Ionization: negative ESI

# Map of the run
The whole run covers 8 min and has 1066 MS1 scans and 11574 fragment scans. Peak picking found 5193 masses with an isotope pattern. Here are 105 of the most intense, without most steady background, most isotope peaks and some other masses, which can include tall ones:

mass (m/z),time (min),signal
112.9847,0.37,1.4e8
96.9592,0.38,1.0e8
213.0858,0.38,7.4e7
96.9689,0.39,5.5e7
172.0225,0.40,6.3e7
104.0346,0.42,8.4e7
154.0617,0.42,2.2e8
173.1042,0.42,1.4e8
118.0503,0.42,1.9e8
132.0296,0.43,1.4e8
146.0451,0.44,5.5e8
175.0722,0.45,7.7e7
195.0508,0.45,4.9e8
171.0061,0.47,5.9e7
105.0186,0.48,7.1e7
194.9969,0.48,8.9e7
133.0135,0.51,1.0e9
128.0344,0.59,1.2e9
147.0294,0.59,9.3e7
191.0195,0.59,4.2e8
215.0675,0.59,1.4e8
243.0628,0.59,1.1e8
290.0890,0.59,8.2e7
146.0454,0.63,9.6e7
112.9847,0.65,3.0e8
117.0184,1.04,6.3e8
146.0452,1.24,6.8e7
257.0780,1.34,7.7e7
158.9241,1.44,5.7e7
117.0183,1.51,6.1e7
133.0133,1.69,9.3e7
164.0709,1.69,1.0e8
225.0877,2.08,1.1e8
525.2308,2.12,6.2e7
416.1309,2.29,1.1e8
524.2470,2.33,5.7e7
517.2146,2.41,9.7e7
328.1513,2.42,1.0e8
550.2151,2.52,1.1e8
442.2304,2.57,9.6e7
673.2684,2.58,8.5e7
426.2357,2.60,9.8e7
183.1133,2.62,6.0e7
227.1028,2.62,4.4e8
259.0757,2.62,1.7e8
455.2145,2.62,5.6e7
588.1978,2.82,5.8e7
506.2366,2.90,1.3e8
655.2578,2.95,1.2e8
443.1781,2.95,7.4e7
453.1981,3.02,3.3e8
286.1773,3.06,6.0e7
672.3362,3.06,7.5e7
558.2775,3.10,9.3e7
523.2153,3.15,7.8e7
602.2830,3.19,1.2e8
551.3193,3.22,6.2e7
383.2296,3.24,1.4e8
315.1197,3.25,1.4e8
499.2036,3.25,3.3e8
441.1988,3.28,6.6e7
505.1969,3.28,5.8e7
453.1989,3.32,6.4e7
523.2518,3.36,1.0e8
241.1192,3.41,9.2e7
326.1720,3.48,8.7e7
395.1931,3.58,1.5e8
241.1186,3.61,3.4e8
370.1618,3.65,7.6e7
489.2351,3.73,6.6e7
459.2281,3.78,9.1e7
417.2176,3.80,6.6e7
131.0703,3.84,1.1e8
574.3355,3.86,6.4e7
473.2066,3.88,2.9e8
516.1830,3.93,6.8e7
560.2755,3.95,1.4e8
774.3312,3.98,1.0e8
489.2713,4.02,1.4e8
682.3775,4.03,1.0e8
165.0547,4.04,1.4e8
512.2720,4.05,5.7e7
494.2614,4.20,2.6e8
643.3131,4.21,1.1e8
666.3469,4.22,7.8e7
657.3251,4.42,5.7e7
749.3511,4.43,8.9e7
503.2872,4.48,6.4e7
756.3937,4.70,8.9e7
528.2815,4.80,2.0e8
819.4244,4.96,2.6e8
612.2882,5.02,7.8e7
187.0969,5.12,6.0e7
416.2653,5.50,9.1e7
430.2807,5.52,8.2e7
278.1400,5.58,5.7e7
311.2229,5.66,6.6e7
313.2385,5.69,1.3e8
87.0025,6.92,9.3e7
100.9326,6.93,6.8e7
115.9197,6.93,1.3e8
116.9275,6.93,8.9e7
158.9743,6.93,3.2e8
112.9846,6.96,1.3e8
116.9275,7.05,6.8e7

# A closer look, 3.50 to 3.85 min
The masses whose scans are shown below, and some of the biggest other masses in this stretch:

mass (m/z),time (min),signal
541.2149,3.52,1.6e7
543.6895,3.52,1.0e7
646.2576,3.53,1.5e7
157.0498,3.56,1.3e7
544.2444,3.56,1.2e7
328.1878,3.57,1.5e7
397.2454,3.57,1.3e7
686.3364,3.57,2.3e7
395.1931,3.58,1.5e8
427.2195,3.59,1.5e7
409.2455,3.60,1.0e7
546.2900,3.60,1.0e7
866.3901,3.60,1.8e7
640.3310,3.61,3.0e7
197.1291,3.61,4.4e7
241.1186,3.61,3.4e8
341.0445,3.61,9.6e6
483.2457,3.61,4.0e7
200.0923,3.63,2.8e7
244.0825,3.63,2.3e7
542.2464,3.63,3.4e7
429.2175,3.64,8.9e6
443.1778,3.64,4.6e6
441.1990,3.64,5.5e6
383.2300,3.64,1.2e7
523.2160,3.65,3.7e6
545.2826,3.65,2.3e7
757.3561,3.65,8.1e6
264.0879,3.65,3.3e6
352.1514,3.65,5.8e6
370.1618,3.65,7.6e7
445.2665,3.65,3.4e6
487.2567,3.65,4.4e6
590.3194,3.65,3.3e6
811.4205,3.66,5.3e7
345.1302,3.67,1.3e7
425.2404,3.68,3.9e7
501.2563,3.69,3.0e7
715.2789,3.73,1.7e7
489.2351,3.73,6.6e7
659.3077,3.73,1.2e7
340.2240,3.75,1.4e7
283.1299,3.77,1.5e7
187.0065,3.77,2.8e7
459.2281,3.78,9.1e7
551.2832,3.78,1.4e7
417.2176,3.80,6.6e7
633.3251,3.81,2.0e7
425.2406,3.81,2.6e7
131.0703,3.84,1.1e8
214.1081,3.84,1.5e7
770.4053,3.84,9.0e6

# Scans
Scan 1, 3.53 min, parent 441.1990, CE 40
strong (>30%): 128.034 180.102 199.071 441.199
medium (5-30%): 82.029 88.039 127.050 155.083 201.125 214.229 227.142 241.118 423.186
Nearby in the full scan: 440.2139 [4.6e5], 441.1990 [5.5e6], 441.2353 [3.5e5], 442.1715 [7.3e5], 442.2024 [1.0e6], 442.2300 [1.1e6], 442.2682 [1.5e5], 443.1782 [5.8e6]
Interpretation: Likely formula C19H30N4O8 ([M-H]-, ion C19H29N4O8-).
Possible structures for C19H30N4O8 [M-H]- (probability):
- CC(C)CC(NC(=O)C(CCC(=O)O)NC(=O)C1CCC(=O)N1)C(=O)NC(C)C(=O)O (in silico): 0.10
- none of these: 0.90
Fragment ions:
- 82.029: C4H4NO-
- 88.039: C3H6NO2-
- 127.050: C5H7N2O2-
- 128.034: C5H6NO3-
- 180.102: C10H14NO2-
- 199.071: C8H11N2O4-
- 227.142: C16H19O-
- 241.118: C11H17N2O4-
- 423.186: C19H27N4O7- (H2O lost)
- 441.199: C19H29N4O8- precursor

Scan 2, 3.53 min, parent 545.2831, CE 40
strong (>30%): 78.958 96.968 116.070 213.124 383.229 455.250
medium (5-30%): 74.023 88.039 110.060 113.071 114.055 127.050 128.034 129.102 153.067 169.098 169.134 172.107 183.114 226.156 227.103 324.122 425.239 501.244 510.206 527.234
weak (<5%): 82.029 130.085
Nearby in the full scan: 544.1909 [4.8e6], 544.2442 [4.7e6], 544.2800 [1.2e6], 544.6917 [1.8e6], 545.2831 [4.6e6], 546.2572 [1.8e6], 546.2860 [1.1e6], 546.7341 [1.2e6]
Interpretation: Likely formula C24H42N4O10 ([M-H]-, ion C24H41N4O10-).
Fragment ions:
- 74.023: C2H4NO2-
- 82.029: C4H4NO-
- 88.039: C3H6NO2-
- 110.060: C6H8NO-
- 113.071: C5H9N2O-
- 114.055: C5H8NO2-
- 116.070: C5H10NO2-
- 127.050: C5H7N2O2-
- 128.034: C5H6NO3-
- 129.102: C6H13N2O-
- 169.098: C8H13N2O2-
- 169.134: C9H17N2O-
- 172.107: C7H14N3O2-
- 183.114: C9H15N2O2-
- 213.124: C10H17N2O3-
- 227.103: C10H15N2O4-
- 383.229: C18H31N4O5-
- 425.239: C20H33N4O6-
- 455.250: C21H35N4O7- (C3H6O3 lost)
- 501.244: C23H37N2O10- (CH4N2 lost)

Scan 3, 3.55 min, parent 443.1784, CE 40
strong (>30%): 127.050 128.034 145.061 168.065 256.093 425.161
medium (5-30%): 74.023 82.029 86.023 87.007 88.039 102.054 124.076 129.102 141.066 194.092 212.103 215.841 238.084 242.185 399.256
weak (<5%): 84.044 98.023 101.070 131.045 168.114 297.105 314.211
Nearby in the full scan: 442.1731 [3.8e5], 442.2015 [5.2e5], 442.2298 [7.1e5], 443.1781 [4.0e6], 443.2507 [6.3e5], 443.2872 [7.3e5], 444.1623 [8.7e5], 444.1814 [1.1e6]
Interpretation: Likely magnesium adduct ion: MgC16H34NO9Cl-.

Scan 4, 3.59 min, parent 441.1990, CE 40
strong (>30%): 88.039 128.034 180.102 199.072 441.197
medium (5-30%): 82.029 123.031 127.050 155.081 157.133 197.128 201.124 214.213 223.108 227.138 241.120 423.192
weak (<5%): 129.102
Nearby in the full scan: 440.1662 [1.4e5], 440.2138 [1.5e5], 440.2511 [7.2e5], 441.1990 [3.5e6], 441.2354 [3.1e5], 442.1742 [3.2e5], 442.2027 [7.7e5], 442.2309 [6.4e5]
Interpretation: The ion is C19H29N4O8-. Class: Polypeptides.
Fragment ions:
- 82.029: C4H4NO-
- 88.039: C3H6NO2-
- 123.031: C4H3N4O-
- 127.050: C5H7N2O2-
- 128.034: C5H6NO3-
- 129.102: C6H13N2O-
- 155.081: C7H11N2O2-
- 157.133: C8H17N2O-
- 180.102: C10H14NO2-
- 197.128: C10H17N2O2-
- 199.072: C8H11N2O4-
- 201.124: C9H17N2O3-
- 223.108: C11H15N2O3-
- 227.138: C11H19N2O3-
- 441.197: C19H29N4O8- precursor

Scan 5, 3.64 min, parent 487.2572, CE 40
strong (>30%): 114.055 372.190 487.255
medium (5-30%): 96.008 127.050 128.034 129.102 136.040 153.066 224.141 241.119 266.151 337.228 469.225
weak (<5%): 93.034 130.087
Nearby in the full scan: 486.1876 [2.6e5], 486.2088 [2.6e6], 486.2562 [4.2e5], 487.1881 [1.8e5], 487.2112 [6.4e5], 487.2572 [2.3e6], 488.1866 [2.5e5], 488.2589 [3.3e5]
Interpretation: By mass alone: 128.034 C5H6NO3-, 96.008 C4H2NO2-.

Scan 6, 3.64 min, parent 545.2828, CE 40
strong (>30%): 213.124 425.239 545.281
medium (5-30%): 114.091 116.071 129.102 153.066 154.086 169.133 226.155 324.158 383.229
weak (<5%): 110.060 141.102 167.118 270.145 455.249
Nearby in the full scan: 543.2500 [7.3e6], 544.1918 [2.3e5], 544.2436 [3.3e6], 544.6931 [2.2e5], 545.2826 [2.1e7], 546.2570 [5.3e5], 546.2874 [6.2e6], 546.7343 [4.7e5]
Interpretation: Likely formula C24H42N4O10 ([M-H]-, ion C24H41N4O10-).
Fragment ions:
- 110.060: C6H8NO-
- 114.091: C6H12NO-
- 116.071: C5H10NO2-
- 129.102: C6H13N2O-
- 141.102: C7H13N2O-
- 153.066: C7H9N2O2-
- 154.086: C8H12NO2-
- 167.118: C9H15N2O-
- 169.133: C9H17N2O-
- 213.124: C10H17N2O3-
- 270.145: C12H20N3O4-
- 425.239: C20H33N4O6-
- 455.249: C21H35N4O7- (C3H6O3 lost)
- 545.281: C24H41N4O10- precursor

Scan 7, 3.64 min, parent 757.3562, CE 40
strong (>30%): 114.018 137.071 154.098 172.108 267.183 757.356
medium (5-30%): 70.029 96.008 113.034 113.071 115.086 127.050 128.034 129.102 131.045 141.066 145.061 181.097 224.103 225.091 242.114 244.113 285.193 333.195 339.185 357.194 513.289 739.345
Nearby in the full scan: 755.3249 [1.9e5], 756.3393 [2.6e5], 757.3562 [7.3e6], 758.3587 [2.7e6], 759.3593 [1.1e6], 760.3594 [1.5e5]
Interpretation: By mass alone: 115.086 C5H11N2O-, 114.018 C4H4NO3-, 113.071 C5H9N2O-, 70.029 C3H4NO-. Ranked ion formulas (unconfirmed): C39H53N2O13-, score 0.13; C40H49N6O9-, score 0.10.

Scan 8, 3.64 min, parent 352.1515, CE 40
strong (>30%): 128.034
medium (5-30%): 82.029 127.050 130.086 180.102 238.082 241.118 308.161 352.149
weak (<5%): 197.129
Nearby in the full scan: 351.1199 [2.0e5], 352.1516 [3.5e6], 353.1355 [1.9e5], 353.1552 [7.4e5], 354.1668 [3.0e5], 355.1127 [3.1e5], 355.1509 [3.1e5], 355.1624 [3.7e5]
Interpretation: The ion is C16H22N3O6-. Another ion of the same compound would help confirm this.
Fragment ions:
- 82.029: C4H4NO-
- 127.050: C5H7N2O2-
- 128.034: C5H6NO3-
- 130.086: C6H12NO2-
- 180.102: C10H14NO2-
- 197.129: C10H17N2O2-
- 238.082: C10H12N3O4-
- 241.118: C11H17N2O4-
- 308.161: C15H22N3O4- (CO2 lost)
- 352.149: C16H22N3O6- precursor

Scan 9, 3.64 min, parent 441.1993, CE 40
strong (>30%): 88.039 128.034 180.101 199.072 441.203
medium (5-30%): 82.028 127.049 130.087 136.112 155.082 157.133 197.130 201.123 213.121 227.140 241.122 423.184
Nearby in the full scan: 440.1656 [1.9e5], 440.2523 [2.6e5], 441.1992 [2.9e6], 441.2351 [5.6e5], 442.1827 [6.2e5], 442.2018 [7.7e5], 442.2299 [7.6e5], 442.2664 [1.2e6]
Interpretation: Losses from the precursor: H2O to 423.184. By mass alone: 136.112 C9H14N-, 128.034 C5H6NO3-, 88.039 C3H6NO2-. Ranked ion formulas (unconfirmed): C19H29N4O8-, score 0.13.

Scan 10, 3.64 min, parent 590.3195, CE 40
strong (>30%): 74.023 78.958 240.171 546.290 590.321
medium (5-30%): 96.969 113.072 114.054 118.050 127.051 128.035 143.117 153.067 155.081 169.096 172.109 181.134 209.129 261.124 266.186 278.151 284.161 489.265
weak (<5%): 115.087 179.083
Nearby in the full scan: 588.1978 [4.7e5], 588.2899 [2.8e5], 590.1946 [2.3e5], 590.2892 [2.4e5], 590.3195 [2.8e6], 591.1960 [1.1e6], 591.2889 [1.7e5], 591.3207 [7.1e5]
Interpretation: By mass alone: 118.050 C4H8NO3-, 115.087 C5H11N2O-, 113.072 C5H9N2O-, 74.023 C2H4NO2-. Often a marker: 74.023 (glycinate); isomers are possible.

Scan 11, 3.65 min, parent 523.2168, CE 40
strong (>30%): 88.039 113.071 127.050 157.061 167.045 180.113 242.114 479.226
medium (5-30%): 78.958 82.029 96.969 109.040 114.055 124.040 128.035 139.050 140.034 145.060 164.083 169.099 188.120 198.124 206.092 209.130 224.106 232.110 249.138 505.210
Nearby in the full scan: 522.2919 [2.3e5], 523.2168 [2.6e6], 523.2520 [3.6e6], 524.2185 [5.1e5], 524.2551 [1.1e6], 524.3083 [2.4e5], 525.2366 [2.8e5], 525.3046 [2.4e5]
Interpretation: Losses from the precursor: CO2 to 479.226. By mass alone: 140.034 C6H6NO3-, 128.035 C5H6NO3-, 113.071 C5H9N2O-, 88.039 C3H6NO2-. Ranked ion formulas (unconfirmed): C27H31N4O7-, score 0.16. The spectrum may be mixed.

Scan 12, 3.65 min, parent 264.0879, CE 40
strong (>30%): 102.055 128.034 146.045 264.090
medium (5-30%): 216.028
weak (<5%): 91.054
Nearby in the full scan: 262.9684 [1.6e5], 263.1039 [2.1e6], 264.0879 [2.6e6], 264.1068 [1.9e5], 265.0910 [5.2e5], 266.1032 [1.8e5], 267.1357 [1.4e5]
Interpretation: C13H15NO5, seen as [M-H]-; assigned to N-Phenylacetylglutamic acid, O=C(O)CCC(NC(=O)Cc1ccccc1)C(=O)O. Class: Carboxylic acids and derivatives.
Possible structures for C13H15NO5 [M-H]- (probability):
- N-Phenylacetylglutamic acid, O=C(O)CCC(NC(=O)Cc1ccccc1)C(=O)O: 0.93
- none of these: 0.07
Fragment ions:
- 91.054: C7H7-
- 102.055: C4H8NO2-
- 128.034: C5H6NO3-
- 146.045: C5H8NO4-
- 216.028: C11H6NO4-

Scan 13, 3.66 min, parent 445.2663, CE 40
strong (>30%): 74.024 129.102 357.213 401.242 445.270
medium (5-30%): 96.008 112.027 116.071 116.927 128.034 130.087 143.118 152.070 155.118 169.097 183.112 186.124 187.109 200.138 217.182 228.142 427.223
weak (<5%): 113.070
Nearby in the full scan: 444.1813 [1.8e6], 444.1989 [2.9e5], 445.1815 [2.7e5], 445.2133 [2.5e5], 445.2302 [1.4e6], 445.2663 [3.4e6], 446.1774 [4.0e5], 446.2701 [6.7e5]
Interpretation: By mass alone: 155.118 C8H15N2O-, 128.034 C5H6NO3-, 116.071 C5H10NO2-, 96.008 C4H2NO2-, 74.024 C2H4NO2-. Often a marker: 74.024 (glycinate); isomers are possible.

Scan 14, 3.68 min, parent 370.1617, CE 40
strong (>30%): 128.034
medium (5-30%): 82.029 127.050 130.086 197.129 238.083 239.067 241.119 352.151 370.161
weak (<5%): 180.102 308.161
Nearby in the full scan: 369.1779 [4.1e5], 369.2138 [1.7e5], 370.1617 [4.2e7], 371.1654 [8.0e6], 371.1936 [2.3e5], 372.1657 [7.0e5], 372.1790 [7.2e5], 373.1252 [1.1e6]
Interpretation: Likely formula C16H25N3O7 ([M-H]-, ion C16H24N3O7-).
Fragment ions:
- 82.029: C4H4NO-
- 127.050: C5H7N2O2-
- 128.034: C5H6NO3-
- 130.086: C6H12NO2-
- 180.102: C10H14NO2-
- 197.129: C10H17N2O2-
- 239.067: C10H11N2O5-
- 241.119: C11H17N2O4-
- 308.161: C15H22N3O4- (CH2O3 lost)
- 352.151: C16H22N3O6- (H2O lost)
- 370.161: C16H24N3O7- precursor

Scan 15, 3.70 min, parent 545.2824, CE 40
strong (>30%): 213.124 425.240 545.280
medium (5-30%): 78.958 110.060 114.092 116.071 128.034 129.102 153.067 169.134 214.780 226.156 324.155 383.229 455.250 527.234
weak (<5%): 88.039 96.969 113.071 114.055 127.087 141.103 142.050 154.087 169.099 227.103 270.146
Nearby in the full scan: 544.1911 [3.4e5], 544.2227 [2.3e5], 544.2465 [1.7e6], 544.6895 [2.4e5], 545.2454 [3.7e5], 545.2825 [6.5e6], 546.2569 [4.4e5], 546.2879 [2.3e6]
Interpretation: Likely formula C24H42N4O10 ([M-H]-, ion C24H41N4O10-).
Fragment ions:
- 88.039: C3H6NO2-
- 110.060: C6H8NO-
- 113.071: C5H9N2O-
- 114.055: C5H8NO2-
- 114.092: C6H12NO-
- 116.071: C5H10NO2-
- 127.087: C6H11N2O-
- 128.034: C5H6NO3-
- 129.102: C6H13N2O-
- 141.103: C7H13N2O-
- 142.050: C6H8NO3-
- 154.087: C8H12NO2-
- 169.134: C9H17N2O-
- 213.124: C10H17N2O3-
- 227.103: C10H15N2O4-
- 324.155: C15H22N3O5-
- 425.240: C20H33N4O6-
- 455.250: C21H35N4O7- (C3H6O3 lost)
- 545.280: C24H41N4O10- precursor

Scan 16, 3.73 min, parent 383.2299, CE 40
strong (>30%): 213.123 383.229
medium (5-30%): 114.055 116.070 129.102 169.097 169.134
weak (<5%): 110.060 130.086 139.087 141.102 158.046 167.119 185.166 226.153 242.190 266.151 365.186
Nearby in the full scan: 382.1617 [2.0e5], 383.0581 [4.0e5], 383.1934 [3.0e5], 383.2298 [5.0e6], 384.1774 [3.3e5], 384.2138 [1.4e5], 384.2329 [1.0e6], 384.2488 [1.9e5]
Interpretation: The ion is C18H31N4O5-.
Fragment ions:
- 110.060: C6H8NO-
- 114.055: C5H8NO2-
- 116.070: C5H10NO2-
- 129.102: C6H13N2O-
- 130.086: C6H12NO2-
- 139.087: C7H11N2O-
- 141.102: C7H13N2O-
- 167.119: C9H15N2O-
- 169.097: C8H13N2O2-
- 169.134: C9H17N2O-
- 185.166: C10H21N2O-
- 213.123: C10H17N2O3-
- 226.153: C11H20N3O2-
- 242.190: C17H24N-
- 383.229: C18H31N4O5- precursor

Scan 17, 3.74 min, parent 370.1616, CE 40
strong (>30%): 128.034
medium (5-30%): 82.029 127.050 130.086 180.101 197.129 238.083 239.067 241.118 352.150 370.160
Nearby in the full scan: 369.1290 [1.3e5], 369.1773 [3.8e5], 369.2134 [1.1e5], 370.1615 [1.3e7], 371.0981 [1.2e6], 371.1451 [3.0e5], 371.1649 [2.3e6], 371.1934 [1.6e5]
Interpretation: Likely formula C16H25N3O7 ([M-H]-, ion C16H24N3O7-).
Fragment ions:
- 82.029: C4H4NO-
- 127.050: C5H7N2O2-
- 128.034: C5H6NO3-
- 130.086: C6H12NO2-
- 180.101: C10H14NO2-
- 197.129: C10H17N2O2-
- 239.067: C10H11N2O5-
- 241.118: C11H17N2O4-
- 352.150: C16H22N3O6- (H2O lost)
- 370.160: C16H24N3O7- precursor

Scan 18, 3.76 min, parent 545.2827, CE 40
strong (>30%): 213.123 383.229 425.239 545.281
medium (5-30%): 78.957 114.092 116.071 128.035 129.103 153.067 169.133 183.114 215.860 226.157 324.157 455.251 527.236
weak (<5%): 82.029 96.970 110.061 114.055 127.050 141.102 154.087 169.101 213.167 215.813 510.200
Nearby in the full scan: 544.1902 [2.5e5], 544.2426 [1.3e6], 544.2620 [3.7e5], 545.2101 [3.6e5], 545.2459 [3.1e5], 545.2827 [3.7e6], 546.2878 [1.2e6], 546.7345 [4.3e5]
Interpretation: Likely formula C24H42N4O10 ([M-H]-, ion C24H41N4O10-).
Fragment ions:
- 82.029: C4H4NO-
- 110.061: C6H8NO-
- 114.055: C5H8NO2-
- 114.092: C6H12NO-
- 116.071: C5H10NO2-
- 127.050: C5H7N2O2-
- 128.035: C5H6NO3-
- 129.103: C6H13N2O-
- 141.102: C7H13N2O-
- 154.087: C8H12NO2-
- 169.101: C13H13-
- 169.133: C9H17N2O-
- 213.123: C10H17N2O3-
- 226.157: C16H20N-
- 455.251: C21H35N4O7- (C3H6O3 lost)
- 545.281: C24H41N4O10- precursor

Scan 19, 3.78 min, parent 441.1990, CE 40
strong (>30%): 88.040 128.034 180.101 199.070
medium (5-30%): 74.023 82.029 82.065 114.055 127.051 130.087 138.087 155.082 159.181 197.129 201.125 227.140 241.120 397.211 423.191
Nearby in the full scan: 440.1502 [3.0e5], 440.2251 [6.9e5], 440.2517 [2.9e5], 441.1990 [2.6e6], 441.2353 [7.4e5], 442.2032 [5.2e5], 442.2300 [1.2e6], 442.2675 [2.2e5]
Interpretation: The ion is C19H29N4O8-. Class: Polypeptides.
Fragment ions:
- 74.023: C2H4NO2-
- 82.029: C4H4NO-
- 82.065: C5H8N-
- 88.040: C3H6NO2-
- 114.055: C5H8NO2-
- 127.051: C5H7N2O2-
- 128.034: C5H6NO3-
- 130.087: C6H12NO2-
- 138.087: C3H12N3O3-
- 155.082: C7H11N2O2-
- 180.101: C10H14NO2-
- 197.129: C10H17N2O2-
- 199.070: C8H11N2O4-

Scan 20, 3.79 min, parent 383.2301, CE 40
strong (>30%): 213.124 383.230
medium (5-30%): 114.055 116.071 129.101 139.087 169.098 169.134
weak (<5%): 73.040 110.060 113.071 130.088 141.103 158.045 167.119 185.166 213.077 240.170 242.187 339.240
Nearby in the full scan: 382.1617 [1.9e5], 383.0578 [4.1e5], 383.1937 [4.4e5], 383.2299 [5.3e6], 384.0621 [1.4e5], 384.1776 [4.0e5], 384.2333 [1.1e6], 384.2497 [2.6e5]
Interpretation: The ion is C18H31N4O5-. Class: Polypeptides.
Fragment ions:
- 73.040: C2H5N2O-
- 110.060: C6H8NO-
- 113.071: C5H9N2O-
- 114.055: C5H8NO2-
- 116.071: C5H10NO2-
- 129.101: C6H13N2O-
- 130.088: C6H12NO2-
- 139.087: C7H11N2O-
- 141.103: C7H13N2O-
- 158.045: C6H8NO4-
- 167.119: C9H15N2O-
- 169.098: C8H13N2O2-
- 169.134: C9H17N2O-
- 185.166: C10H21N2O-
- 213.124: C10H17N2O3-
- 240.170: C12H22N3O2-
- 339.240: C17H31N4O3- (CO2 lost)
- 383.230: C18H31N4O5- precursor

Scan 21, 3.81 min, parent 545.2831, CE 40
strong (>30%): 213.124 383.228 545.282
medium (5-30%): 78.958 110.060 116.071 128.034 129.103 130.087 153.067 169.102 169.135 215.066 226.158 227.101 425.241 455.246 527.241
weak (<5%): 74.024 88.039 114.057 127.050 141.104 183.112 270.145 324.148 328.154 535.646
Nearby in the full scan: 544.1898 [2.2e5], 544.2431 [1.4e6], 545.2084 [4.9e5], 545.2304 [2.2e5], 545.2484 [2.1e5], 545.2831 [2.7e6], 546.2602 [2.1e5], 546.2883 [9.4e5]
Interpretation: Likely formula C24H42N4O10 ([M-H]-, ion C24H41N4O10-).
Fragment ions:
- 74.024: C2H4NO2-
- 88.039: C3H6NO2-
- 110.060: C6H8NO-
- 116.071: C5H10NO2-
- 127.050: C5H7N2O2-
- 128.034: C5H6NO3-
- 129.103: C6H13N2O-
- 130.087: C6H12NO2-
- 153.067: C7H9N2O2-
- 169.102: C13H13-
- 169.135: C9H17N2O-
- 183.112: C9H15N2O2-
- 213.124: C10H17N2O3-
- 215.066: C8H11N2O5-
- 226.158: C16H20N-
- 227.101: C10H15N2O4-
- 270.145: C12H20N3O4-
- 383.228: C18H31N4O5-
- 455.246: C21H35N4O7- (C3H6O3 lost)
- 545.282: C24H41N4O10- precursor

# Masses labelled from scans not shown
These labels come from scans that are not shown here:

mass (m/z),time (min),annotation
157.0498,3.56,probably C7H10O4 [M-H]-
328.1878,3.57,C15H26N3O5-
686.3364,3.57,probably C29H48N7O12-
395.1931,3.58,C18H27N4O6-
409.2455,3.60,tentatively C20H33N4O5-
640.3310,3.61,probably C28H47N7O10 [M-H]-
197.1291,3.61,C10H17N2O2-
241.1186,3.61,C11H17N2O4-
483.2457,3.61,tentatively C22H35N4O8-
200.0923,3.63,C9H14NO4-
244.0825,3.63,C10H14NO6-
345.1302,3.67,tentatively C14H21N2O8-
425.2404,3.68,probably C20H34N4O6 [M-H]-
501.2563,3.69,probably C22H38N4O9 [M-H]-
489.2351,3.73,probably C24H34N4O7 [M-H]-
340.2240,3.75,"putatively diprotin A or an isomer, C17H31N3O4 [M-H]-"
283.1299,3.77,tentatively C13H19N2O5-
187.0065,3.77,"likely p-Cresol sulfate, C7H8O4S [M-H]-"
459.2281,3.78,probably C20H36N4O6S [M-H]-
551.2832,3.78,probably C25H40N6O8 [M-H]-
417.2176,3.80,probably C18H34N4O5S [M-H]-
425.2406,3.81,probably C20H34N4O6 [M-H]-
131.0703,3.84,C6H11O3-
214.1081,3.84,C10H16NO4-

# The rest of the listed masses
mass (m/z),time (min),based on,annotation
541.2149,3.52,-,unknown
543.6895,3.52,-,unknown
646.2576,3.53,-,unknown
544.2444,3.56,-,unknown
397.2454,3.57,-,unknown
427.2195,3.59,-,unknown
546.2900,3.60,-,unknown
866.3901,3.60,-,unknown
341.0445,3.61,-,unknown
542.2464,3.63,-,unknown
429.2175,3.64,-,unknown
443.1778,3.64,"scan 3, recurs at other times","probably a magnesium adduct ion (perhaps background, or a peak's tail)"
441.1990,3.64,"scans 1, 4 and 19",probably C19H30N4O8 [M-H]-
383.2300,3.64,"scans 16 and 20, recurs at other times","C18H31N4O5- (perhaps background, or a peak's tail)"
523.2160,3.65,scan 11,unknown
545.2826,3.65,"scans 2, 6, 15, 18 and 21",probably C24H42N4O10 [M-H]-
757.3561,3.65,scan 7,unknown
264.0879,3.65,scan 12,"N-Phenylacetylglutamic acid, C13H15NO5 [M-H]-"
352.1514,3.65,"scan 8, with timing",probably [M-H-H2O]- of the molecule that gives 370.1618 (C16H25N3O7)
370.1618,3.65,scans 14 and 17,probably C16H25N3O7 [M-H]-
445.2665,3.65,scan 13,unknown
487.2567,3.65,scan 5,unknown
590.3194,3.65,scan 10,unknown
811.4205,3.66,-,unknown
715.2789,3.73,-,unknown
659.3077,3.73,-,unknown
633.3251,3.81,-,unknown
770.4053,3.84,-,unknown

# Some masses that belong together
- At 3.65 min, 2 masses probably come from one molecule, C16H25N3O7: 370.1618 [M-H]- and 352.1514 [M-H-H2O]-.